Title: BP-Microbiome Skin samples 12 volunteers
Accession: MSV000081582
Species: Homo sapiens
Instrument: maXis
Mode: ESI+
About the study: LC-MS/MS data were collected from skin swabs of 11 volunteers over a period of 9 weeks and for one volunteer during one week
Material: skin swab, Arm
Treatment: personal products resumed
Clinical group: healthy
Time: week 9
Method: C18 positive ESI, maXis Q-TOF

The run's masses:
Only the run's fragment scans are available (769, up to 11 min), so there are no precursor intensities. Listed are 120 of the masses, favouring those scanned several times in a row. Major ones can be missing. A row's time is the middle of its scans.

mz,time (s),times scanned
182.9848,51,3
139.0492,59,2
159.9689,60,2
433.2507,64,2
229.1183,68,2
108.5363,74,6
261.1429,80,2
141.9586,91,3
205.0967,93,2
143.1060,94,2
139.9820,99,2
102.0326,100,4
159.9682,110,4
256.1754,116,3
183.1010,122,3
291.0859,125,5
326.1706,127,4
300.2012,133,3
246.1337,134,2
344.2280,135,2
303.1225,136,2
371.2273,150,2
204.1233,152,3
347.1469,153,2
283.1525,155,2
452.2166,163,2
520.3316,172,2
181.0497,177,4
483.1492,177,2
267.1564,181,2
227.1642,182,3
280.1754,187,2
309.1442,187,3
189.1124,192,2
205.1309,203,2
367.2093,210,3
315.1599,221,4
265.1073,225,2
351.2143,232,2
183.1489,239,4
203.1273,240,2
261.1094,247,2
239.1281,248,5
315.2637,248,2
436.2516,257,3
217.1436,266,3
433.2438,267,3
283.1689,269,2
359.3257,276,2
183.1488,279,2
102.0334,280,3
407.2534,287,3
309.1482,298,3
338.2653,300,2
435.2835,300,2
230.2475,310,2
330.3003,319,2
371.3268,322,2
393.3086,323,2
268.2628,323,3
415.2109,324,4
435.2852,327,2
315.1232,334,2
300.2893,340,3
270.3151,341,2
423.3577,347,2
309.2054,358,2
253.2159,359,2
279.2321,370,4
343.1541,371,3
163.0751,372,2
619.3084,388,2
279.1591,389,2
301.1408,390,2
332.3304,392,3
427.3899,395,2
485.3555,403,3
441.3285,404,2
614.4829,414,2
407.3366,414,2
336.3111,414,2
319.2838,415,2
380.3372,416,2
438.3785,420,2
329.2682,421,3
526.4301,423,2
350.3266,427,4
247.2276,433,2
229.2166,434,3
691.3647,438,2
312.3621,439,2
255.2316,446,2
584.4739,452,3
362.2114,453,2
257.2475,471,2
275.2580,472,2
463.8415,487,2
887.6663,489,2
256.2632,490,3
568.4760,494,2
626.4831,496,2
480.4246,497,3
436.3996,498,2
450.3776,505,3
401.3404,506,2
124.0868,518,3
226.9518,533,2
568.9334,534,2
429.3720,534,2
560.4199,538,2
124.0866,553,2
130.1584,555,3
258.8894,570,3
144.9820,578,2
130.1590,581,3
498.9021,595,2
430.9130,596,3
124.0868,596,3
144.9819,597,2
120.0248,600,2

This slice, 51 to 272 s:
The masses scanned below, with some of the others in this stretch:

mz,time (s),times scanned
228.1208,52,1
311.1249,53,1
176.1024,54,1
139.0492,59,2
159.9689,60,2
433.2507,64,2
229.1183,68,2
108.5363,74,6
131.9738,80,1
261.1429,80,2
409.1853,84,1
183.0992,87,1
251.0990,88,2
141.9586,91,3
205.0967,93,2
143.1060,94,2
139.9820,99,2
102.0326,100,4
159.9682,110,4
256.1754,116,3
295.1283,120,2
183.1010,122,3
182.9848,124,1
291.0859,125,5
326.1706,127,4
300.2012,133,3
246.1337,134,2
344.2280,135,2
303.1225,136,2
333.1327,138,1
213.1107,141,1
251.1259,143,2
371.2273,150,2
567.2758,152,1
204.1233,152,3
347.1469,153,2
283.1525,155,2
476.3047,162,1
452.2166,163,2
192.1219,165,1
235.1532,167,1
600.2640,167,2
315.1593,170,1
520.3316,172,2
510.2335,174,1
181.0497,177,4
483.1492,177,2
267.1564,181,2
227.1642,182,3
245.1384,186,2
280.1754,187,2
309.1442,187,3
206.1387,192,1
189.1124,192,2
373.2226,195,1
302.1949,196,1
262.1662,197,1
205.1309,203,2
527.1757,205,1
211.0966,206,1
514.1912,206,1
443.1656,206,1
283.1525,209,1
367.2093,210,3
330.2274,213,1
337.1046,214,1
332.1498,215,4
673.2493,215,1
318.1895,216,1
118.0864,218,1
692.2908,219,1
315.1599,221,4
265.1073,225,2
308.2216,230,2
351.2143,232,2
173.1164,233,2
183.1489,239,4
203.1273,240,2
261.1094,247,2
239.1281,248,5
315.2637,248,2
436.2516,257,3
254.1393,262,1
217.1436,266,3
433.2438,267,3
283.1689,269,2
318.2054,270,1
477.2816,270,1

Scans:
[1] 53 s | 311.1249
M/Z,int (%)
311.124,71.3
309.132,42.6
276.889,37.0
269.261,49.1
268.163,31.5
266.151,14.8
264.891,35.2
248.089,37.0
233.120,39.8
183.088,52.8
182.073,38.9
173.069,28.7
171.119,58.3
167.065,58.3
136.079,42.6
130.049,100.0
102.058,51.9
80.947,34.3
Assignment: Best ion formula, uncertain: C14H19N2O6+. A better scan would help confirm this.

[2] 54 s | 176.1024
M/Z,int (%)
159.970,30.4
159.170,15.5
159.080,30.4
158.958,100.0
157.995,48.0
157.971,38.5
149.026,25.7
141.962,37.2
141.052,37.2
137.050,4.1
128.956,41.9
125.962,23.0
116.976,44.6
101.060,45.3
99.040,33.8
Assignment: Ion formula C6H14N3O3+; adduct and structure open. A better scan would help confirm this. Some main peaks are unassigned, so the spectrum may be mixed.

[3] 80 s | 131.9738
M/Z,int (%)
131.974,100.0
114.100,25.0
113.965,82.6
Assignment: Reads as inorganic or metal-containing ion. A better scan would help confirm this.

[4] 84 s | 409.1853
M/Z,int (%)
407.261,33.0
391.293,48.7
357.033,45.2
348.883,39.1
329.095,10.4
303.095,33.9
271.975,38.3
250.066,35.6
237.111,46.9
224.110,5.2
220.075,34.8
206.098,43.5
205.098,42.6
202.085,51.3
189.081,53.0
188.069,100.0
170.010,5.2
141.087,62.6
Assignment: Best ion formula, uncertain: C22H25N4O4+. A better scan would help confirm this.

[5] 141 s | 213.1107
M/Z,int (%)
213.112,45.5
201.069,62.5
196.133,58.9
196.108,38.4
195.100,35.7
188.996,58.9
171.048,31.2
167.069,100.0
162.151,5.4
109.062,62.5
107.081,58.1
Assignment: Losses from the precursor: H2O to 195.100, C2H6O to 167.069. Fragments with one fitting formula: 107.081 C3H11N2O2+.

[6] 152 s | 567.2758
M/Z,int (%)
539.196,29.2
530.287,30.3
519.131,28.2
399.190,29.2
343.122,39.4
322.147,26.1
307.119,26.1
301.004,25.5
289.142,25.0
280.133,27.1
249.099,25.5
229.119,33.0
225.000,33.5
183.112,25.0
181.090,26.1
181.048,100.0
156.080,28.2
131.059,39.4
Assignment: Not annotated.

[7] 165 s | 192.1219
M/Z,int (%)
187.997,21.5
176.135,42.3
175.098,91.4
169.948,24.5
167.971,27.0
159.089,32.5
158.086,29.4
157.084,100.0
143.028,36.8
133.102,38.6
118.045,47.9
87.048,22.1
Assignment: Ion formula C8H18NO4+; adduct and structure open. A better scan would help confirm this. Some main peaks are unassigned, so the spectrum may be mixed.

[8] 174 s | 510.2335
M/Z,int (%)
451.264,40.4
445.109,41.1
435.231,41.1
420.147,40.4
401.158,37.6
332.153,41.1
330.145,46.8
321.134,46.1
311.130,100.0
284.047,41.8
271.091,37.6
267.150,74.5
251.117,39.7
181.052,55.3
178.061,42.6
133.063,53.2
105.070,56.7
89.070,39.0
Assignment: Fragments with one fitting formula: 105.070 C8H9+, 89.070 C3H9N2O+.

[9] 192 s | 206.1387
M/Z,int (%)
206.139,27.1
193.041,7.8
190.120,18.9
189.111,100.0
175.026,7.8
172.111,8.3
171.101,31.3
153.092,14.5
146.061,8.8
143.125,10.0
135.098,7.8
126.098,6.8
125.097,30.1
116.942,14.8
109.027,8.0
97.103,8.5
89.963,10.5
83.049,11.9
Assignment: [M+NH4]+ of C9H16O4, probably Azelaic acid, O=C(O)CCCCCCCC(=O)O. Likely class: Fatty Acyls.
Fragment ions: 83.049: C5H7O+; 109.027: C6H5O2+; 125.097: C8H13O+; 153.092: C9H13O2+ (2 H2O + NH3 lost); 171.101: C9H15O3+ (H2O + NH3 lost); 189.111: C9H17O4+ (NH3 lost); 206.139: C9H20NO4+ (precursor)
Chance of each structure for C9H16O4 [M+NH4]+: Azelaic acid, O=C(O)CCCCCCCC(=O)O (0.81); something else (0.19)

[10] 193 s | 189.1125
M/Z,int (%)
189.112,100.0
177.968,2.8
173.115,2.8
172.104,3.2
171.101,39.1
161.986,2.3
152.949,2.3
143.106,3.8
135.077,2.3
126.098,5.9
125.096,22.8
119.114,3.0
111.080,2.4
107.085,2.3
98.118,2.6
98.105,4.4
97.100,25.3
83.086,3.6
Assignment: Comes out with scan 9, and the two masses fit one molecule, C9H16O4, as [M+NH4]+ there and [M+H]+ here. [M+H]+ of C9H16O4; best candidate, uncertain: Azelaic acid, O=C(O)CCCCCCCC(=O)O.
Fragment ions: 83.086: C6H11+; 97.100: C7H13+ (C2H4O4 lost); 107.085: C8H11+; 111.080: C7H11O+ (C2H6O3 lost); 125.096: C8H13O+ (CH2O2 + H2O lost); 143.106: C8H15O2+ (CH2O2 lost); 171.101: C9H15O3+ (H2O lost); 189.112: C9H17O4+ (precursor)
Chance of each structure for C9H16O4 [M+H]+: Azelaic acid, O=C(O)CCCCCCCC(=O)O (0.66); something else (0.34)

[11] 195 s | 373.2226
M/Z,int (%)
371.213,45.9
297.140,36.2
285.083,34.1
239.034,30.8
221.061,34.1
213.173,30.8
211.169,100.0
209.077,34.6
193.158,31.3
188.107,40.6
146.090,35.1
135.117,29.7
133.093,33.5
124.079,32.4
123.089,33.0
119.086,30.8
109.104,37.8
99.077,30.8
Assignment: Best ion formula, uncertain: C19H33O7+. Some main peaks are unassigned, so the spectrum may be mixed.

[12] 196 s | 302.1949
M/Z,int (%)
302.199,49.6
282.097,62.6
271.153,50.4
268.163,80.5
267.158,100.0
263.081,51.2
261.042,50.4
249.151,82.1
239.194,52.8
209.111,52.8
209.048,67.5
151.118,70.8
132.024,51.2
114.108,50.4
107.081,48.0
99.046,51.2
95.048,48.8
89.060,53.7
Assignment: Best ion formula, uncertain: C15H28NO5+. A better scan would help confirm this. Some main peaks are unassigned, so the spectrum may be mixed.

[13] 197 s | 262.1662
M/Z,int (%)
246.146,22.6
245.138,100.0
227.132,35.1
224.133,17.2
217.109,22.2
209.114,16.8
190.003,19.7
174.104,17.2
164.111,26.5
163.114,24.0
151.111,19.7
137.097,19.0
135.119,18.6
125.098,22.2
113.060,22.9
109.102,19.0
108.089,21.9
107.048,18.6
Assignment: Best ion formula, uncertain: C12H24NO5+. A better scan would help confirm this.

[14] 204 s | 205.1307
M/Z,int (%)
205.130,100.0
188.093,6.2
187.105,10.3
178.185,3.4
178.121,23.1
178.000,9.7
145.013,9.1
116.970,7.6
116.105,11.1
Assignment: Best ion formula, uncertain: C10H18N2NaO+. A better scan would help confirm this.

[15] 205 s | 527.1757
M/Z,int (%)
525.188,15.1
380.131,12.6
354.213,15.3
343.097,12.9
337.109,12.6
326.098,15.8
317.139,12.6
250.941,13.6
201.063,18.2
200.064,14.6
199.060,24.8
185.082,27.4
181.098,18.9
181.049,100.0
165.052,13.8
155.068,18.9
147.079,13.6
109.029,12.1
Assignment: Best ion formula, uncertain: C24H31O13+.
Fragment ions: 109.029: C6H5O2+; 181.049: C9H9O4+; 185.082: C9H13O4+; 199.060: C9H11O5+; 317.139: C18H21O5+; 337.109: C13H21O10+

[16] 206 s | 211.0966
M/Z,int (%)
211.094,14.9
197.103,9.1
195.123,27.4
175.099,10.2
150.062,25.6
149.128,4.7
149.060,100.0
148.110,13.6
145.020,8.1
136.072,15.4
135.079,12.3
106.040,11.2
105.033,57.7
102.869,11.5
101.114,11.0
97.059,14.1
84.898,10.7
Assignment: [M+H]+ of C11H14O4; best candidate, uncertain: 2-(2-Hydroxyethoxy)ethyl benzoate, O=C(OCCOCCO)c1ccccc1. A better scan would help confirm this.
Fragment ions: 105.033: C7H5O+; 135.079: C9H11O+ (C2H4O3 lost); 149.060: C9H9O2+ (C2H6O2 lost)
Chance of each structure for C11H14O4 [M+H]+: 2-(2-Hydroxyethoxy)ethyl benzoate, O=C(OCCOCCO)c1ccccc1 (0.58); something else (0.42)

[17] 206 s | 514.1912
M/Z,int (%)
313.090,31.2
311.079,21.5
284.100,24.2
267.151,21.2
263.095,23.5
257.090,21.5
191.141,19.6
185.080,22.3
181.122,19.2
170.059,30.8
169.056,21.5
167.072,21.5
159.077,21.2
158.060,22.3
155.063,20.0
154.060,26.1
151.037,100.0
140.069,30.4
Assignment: Best ion formula, uncertain: C23H32NO12+. A better scan would help confirm this. Some main peaks are unassigned, so the spectrum may be mixed.

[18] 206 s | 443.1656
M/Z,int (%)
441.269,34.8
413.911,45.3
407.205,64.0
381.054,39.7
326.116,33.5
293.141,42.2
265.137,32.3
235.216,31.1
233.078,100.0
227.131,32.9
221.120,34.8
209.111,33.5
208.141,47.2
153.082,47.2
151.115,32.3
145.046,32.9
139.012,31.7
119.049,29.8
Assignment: Elutes with scan 16, and together they fit one molecule, C11H14O4, as [M+H]+ there and [2M+Na]+ here. So this ion is probably C22H28NaO8+.

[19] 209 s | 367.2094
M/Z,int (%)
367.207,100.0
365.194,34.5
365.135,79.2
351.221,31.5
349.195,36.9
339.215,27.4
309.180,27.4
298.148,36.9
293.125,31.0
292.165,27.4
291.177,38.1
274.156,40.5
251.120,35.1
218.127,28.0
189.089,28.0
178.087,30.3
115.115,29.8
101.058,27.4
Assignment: C16H27N6O4+; most likely C16H26N6O4 as [M+H]+. No structure assigned. A better scan would help confirm this.
Fragment ions: 178.087: C10H12NO2+; 274.156: C15H20N3O2+ (CH7N3O2 lost); 291.177: C10H23N6O4+ (C6H4 lost); 292.165: C15H22N3O3+ (CH5N3O lost); 293.125: C13H17N4O4+ (C3H10N2 lost); 298.148: C12H20N5O4+ (C4H7N lost); 339.215: C15H27N6O3+ (CO lost); 349.195: C16H25N6O3+ (H2O lost); 367.207: C16H27N6O4+ (precursor)
Chance of each structure for C16H26N6O4 [M+H]+: CC1CN(c2nc(N)c([N+](=O)[O-])c(N3CC(C)OC(C)C3)n2)CC(C)O1 (0.24); something else (0.76)

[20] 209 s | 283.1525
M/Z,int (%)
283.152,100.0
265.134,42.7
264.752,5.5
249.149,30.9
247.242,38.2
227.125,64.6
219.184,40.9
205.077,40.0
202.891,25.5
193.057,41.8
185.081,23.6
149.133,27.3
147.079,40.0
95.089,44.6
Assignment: Best ion formula, uncertain: C15H23O5+. A better scan would help confirm this.

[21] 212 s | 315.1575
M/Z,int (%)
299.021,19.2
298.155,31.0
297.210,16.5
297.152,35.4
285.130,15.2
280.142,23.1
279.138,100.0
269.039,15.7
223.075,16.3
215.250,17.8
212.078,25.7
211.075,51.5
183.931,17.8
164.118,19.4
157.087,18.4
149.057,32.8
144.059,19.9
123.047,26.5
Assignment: Best ion formula, uncertain: C19H23O4+. Some main peaks are unassigned, so the spectrum may be mixed.

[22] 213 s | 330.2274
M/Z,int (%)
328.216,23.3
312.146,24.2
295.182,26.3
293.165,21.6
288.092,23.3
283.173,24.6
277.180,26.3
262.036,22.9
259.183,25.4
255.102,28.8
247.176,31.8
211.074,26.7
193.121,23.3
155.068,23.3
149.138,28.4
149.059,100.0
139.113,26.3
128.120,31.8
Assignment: Best ion formula, uncertain: C17H32NO5+. Some main peaks are unassigned, so the spectrum may be mixed.

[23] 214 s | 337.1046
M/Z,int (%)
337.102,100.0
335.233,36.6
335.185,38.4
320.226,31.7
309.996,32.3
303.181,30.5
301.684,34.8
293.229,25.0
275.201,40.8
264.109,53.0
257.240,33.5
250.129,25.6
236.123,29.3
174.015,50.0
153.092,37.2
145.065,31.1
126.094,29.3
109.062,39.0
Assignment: Best ion formula, uncertain: C18H18NaO5+. This ion alone may not settle the call. Some main peaks are unassigned, so the spectrum may be mixed.

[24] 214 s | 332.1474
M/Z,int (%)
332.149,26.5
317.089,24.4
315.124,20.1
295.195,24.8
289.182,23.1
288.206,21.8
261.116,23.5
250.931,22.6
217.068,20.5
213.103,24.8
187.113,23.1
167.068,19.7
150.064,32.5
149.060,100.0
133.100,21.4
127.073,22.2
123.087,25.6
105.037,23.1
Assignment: Best ion formula, uncertain: C18H22NO5+. A better scan would help confirm this. Some main peaks are unassigned, so the spectrum may be mixed.

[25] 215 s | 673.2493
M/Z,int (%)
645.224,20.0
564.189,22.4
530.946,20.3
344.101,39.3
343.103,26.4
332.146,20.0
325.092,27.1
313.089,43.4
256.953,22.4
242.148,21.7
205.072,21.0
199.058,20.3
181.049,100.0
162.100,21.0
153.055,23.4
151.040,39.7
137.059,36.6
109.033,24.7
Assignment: Best ion formula, uncertain: C32H42NaO14+. A better scan would help confirm this.
Fragment ions: 137.059: C8H9O2+; 151.040: C8H7O3+; 153.055: C8H9O3+; 181.049: C9H9O4+; 205.072: C8H13O6+

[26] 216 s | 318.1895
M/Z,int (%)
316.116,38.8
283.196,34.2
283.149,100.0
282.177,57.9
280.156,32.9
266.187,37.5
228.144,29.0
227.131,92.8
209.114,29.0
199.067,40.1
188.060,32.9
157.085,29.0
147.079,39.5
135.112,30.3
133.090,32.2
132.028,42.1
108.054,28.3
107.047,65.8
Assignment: Best ion formula, uncertain: C15H28NO6+. The call may need more than this one scan. Some main peaks are unassigned, so the spectrum may be mixed.

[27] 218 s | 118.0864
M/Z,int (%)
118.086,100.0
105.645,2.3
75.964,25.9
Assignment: Best ion formula, uncertain: C5H12NO2+. A better scan would help confirm this.

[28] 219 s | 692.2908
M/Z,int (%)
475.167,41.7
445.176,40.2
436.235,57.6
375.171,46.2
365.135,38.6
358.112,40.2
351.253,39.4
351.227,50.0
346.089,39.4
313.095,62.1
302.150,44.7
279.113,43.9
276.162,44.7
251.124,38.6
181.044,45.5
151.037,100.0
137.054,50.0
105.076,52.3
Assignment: Best ion formula, uncertain: C34H46NO14+. A better scan would help confirm this.
Fragment ions: 276.162: C16H22NO3+; 351.253: C21H35O4+; 358.112: C15H20NO9+; 375.171: C28H23O+; 436.235: C23H34NO7+

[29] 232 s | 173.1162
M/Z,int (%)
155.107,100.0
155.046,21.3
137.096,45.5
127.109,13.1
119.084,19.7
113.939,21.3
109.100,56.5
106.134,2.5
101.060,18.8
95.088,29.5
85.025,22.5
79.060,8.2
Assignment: C9H17O3+; most likely C9H16O3 as [M+H]+. No structure assigned.
Fragment ions: 101.060: C5H9O2+ (C4H8O lost); 109.100: C8H13+ (CH2O2 + H2O lost); 119.084: C9H11+ (3 H2O lost); 137.096: C9H13O+ (2 H2O lost); 155.107: C9H15O2+ (H2O lost)

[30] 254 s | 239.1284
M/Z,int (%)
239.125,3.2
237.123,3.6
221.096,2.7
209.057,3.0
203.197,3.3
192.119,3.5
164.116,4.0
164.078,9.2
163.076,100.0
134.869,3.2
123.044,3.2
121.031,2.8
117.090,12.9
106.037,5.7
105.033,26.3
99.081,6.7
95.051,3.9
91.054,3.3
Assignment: C13H19O4+; most likely C13H18O4 as [M+H]+. No structure assigned. Likely class: Benzene and substituted derivatives.
Fragment ions: 99.081: C6H11O+; 105.033: C7H5O+; 117.090: C6H13O2+; 163.076: C10H11O2+ (C3H8O2 lost)

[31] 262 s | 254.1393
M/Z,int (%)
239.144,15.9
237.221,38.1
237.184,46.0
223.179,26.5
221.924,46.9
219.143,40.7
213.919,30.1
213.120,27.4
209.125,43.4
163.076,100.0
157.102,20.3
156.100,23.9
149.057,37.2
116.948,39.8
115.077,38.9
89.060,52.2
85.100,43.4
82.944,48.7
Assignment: Losses from the precursor: C3H9NO2 to 163.076. Fragments with one fitting formula: 115.077 C6H11O2+, 89.060 C4H9O2+, 85.100 C6H13+. Commonly read as 89.060 (polyethylene glycol unit), though other structures fit.

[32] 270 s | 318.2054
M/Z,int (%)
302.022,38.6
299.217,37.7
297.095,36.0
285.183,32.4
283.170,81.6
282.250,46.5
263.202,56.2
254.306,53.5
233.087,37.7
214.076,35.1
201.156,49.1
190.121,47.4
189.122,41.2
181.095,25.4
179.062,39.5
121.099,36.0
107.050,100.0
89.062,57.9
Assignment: Best ion formula, uncertain: C19H28NO3+. A better scan would help confirm this. Some main peaks are unassigned, so the spectrum may be mixed.

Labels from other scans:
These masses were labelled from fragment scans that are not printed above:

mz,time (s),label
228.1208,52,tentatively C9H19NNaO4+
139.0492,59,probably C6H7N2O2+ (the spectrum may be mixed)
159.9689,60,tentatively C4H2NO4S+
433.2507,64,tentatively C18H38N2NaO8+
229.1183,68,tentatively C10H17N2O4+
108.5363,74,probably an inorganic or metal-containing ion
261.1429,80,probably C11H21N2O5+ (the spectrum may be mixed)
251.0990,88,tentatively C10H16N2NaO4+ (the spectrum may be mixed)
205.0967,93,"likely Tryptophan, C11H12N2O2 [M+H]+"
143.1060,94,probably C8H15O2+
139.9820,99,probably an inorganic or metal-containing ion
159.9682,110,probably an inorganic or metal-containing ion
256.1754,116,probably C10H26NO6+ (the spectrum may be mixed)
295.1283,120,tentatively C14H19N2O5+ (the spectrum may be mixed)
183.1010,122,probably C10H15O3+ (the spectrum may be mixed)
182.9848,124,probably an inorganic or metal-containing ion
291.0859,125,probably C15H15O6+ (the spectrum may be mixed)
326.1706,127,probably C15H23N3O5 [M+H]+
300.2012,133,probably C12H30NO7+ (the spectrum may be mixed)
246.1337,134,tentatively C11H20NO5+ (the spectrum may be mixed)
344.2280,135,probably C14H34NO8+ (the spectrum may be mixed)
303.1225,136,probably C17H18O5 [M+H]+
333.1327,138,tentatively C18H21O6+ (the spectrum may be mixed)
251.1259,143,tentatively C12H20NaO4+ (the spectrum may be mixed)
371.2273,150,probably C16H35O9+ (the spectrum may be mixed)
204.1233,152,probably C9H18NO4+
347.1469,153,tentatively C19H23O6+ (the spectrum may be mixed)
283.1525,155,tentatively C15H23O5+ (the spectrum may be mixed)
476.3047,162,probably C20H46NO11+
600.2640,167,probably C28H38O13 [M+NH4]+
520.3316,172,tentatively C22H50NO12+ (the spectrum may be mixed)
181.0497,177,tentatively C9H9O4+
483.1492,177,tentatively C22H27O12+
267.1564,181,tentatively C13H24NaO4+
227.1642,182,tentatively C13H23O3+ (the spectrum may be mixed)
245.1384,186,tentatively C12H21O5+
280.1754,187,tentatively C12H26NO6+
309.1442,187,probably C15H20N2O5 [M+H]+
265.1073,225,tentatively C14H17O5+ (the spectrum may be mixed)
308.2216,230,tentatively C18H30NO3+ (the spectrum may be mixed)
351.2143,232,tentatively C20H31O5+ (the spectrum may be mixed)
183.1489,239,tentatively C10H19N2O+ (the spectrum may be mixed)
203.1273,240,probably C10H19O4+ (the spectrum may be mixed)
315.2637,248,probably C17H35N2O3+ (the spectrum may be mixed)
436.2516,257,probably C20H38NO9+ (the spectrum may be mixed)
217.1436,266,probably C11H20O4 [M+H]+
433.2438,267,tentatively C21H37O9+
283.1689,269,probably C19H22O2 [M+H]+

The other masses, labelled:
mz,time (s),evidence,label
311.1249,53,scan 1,tentatively C14H19N2O6+
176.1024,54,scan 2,probably C6H14N3O3+ (the spectrum may be mixed)
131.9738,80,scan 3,probably an inorganic or metal-containing ion
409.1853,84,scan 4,tentatively C22H25N4O4+
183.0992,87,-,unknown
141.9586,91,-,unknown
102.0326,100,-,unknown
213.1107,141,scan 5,unknown
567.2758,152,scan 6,unknown
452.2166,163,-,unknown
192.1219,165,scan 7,probably C8H18NO4+ (the spectrum may be mixed)
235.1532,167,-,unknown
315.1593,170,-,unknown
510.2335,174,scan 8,unknown
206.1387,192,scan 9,"likely Azelaic acid, C9H16O4 [M+NH4]+"
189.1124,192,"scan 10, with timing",probably [M+H]+ of the molecule that gives 206.1387 (likely Azelaic acid)
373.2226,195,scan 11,tentatively C19H33O7+ (the spectrum may be mixed)
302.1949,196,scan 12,tentatively C15H28NO5+ (the spectrum may be mixed)
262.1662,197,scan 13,tentatively C12H24NO5+
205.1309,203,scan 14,tentatively C10H18N2NaO+
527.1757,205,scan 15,tentatively C24H31O13+
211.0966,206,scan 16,"tentatively 2-(2-Hydroxyethoxy)ethyl benzoate, C11H14O4 [M+H]+, usually a lab contaminant"
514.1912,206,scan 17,tentatively C23H32NO12+ (the spectrum may be mixed)
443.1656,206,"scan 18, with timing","probably [2M+Na]+ of the molecule that gives 211.0966 (tentatively 2-(2-Hydroxyethoxy)ethyl benzoate), usually a lab contaminant"
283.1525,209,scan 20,tentatively C15H23O5+
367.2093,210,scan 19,probably C16H26N6O4 [M+H]+
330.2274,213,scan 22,tentatively C17H32NO5+ (the spectrum may be mixed)
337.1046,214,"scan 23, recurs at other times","tentatively C18H18NaO5+ (the spectrum may be mixed) (perhaps background, or a peak's tail)"
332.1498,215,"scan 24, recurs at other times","tentatively C18H22NO5+ (the spectrum may be mixed) (perhaps background, or a peak's tail)"
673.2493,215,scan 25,tentatively C32H42NaO14+
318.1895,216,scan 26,tentatively C15H28NO6+ (the spectrum may be mixed)
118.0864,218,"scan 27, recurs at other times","tentatively C5H12NO2+ (perhaps background, or a peak's tail)"
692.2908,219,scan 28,tentatively C34H46NO14+
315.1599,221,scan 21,tentatively C19H23O4+ (the spectrum may be mixed)
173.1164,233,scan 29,probably C9H16O3 [M+H]+
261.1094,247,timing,probably [M+Na]+ of the molecule that gives 239.1281 (C13H18O4)
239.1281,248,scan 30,probably C13H18O4 [M+H]+
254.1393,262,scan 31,unknown
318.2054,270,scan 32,tentatively C19H28NO3+ (the spectrum may be mixed)
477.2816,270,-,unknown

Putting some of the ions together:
- At 192 s, 2 masses probably come from one molecule, likely Azelaic acid (C9H16O4): 206.1387 [M+NH4]+ and 189.1124 [M+H]+.
- At 206 s, 2 masses probably come from one molecule, tentatively 2-(2-Hydroxyethoxy)ethyl benzoate (C11H14O4), usually a lab contaminant: 211.0966 [M+H]+ and 443.1656 [2M+Na]+.
- At 248 s, 2 masses probably come from one molecule, C13H18O4: 239.1281 [M+H]+ and 261.1094 [M+Na]+.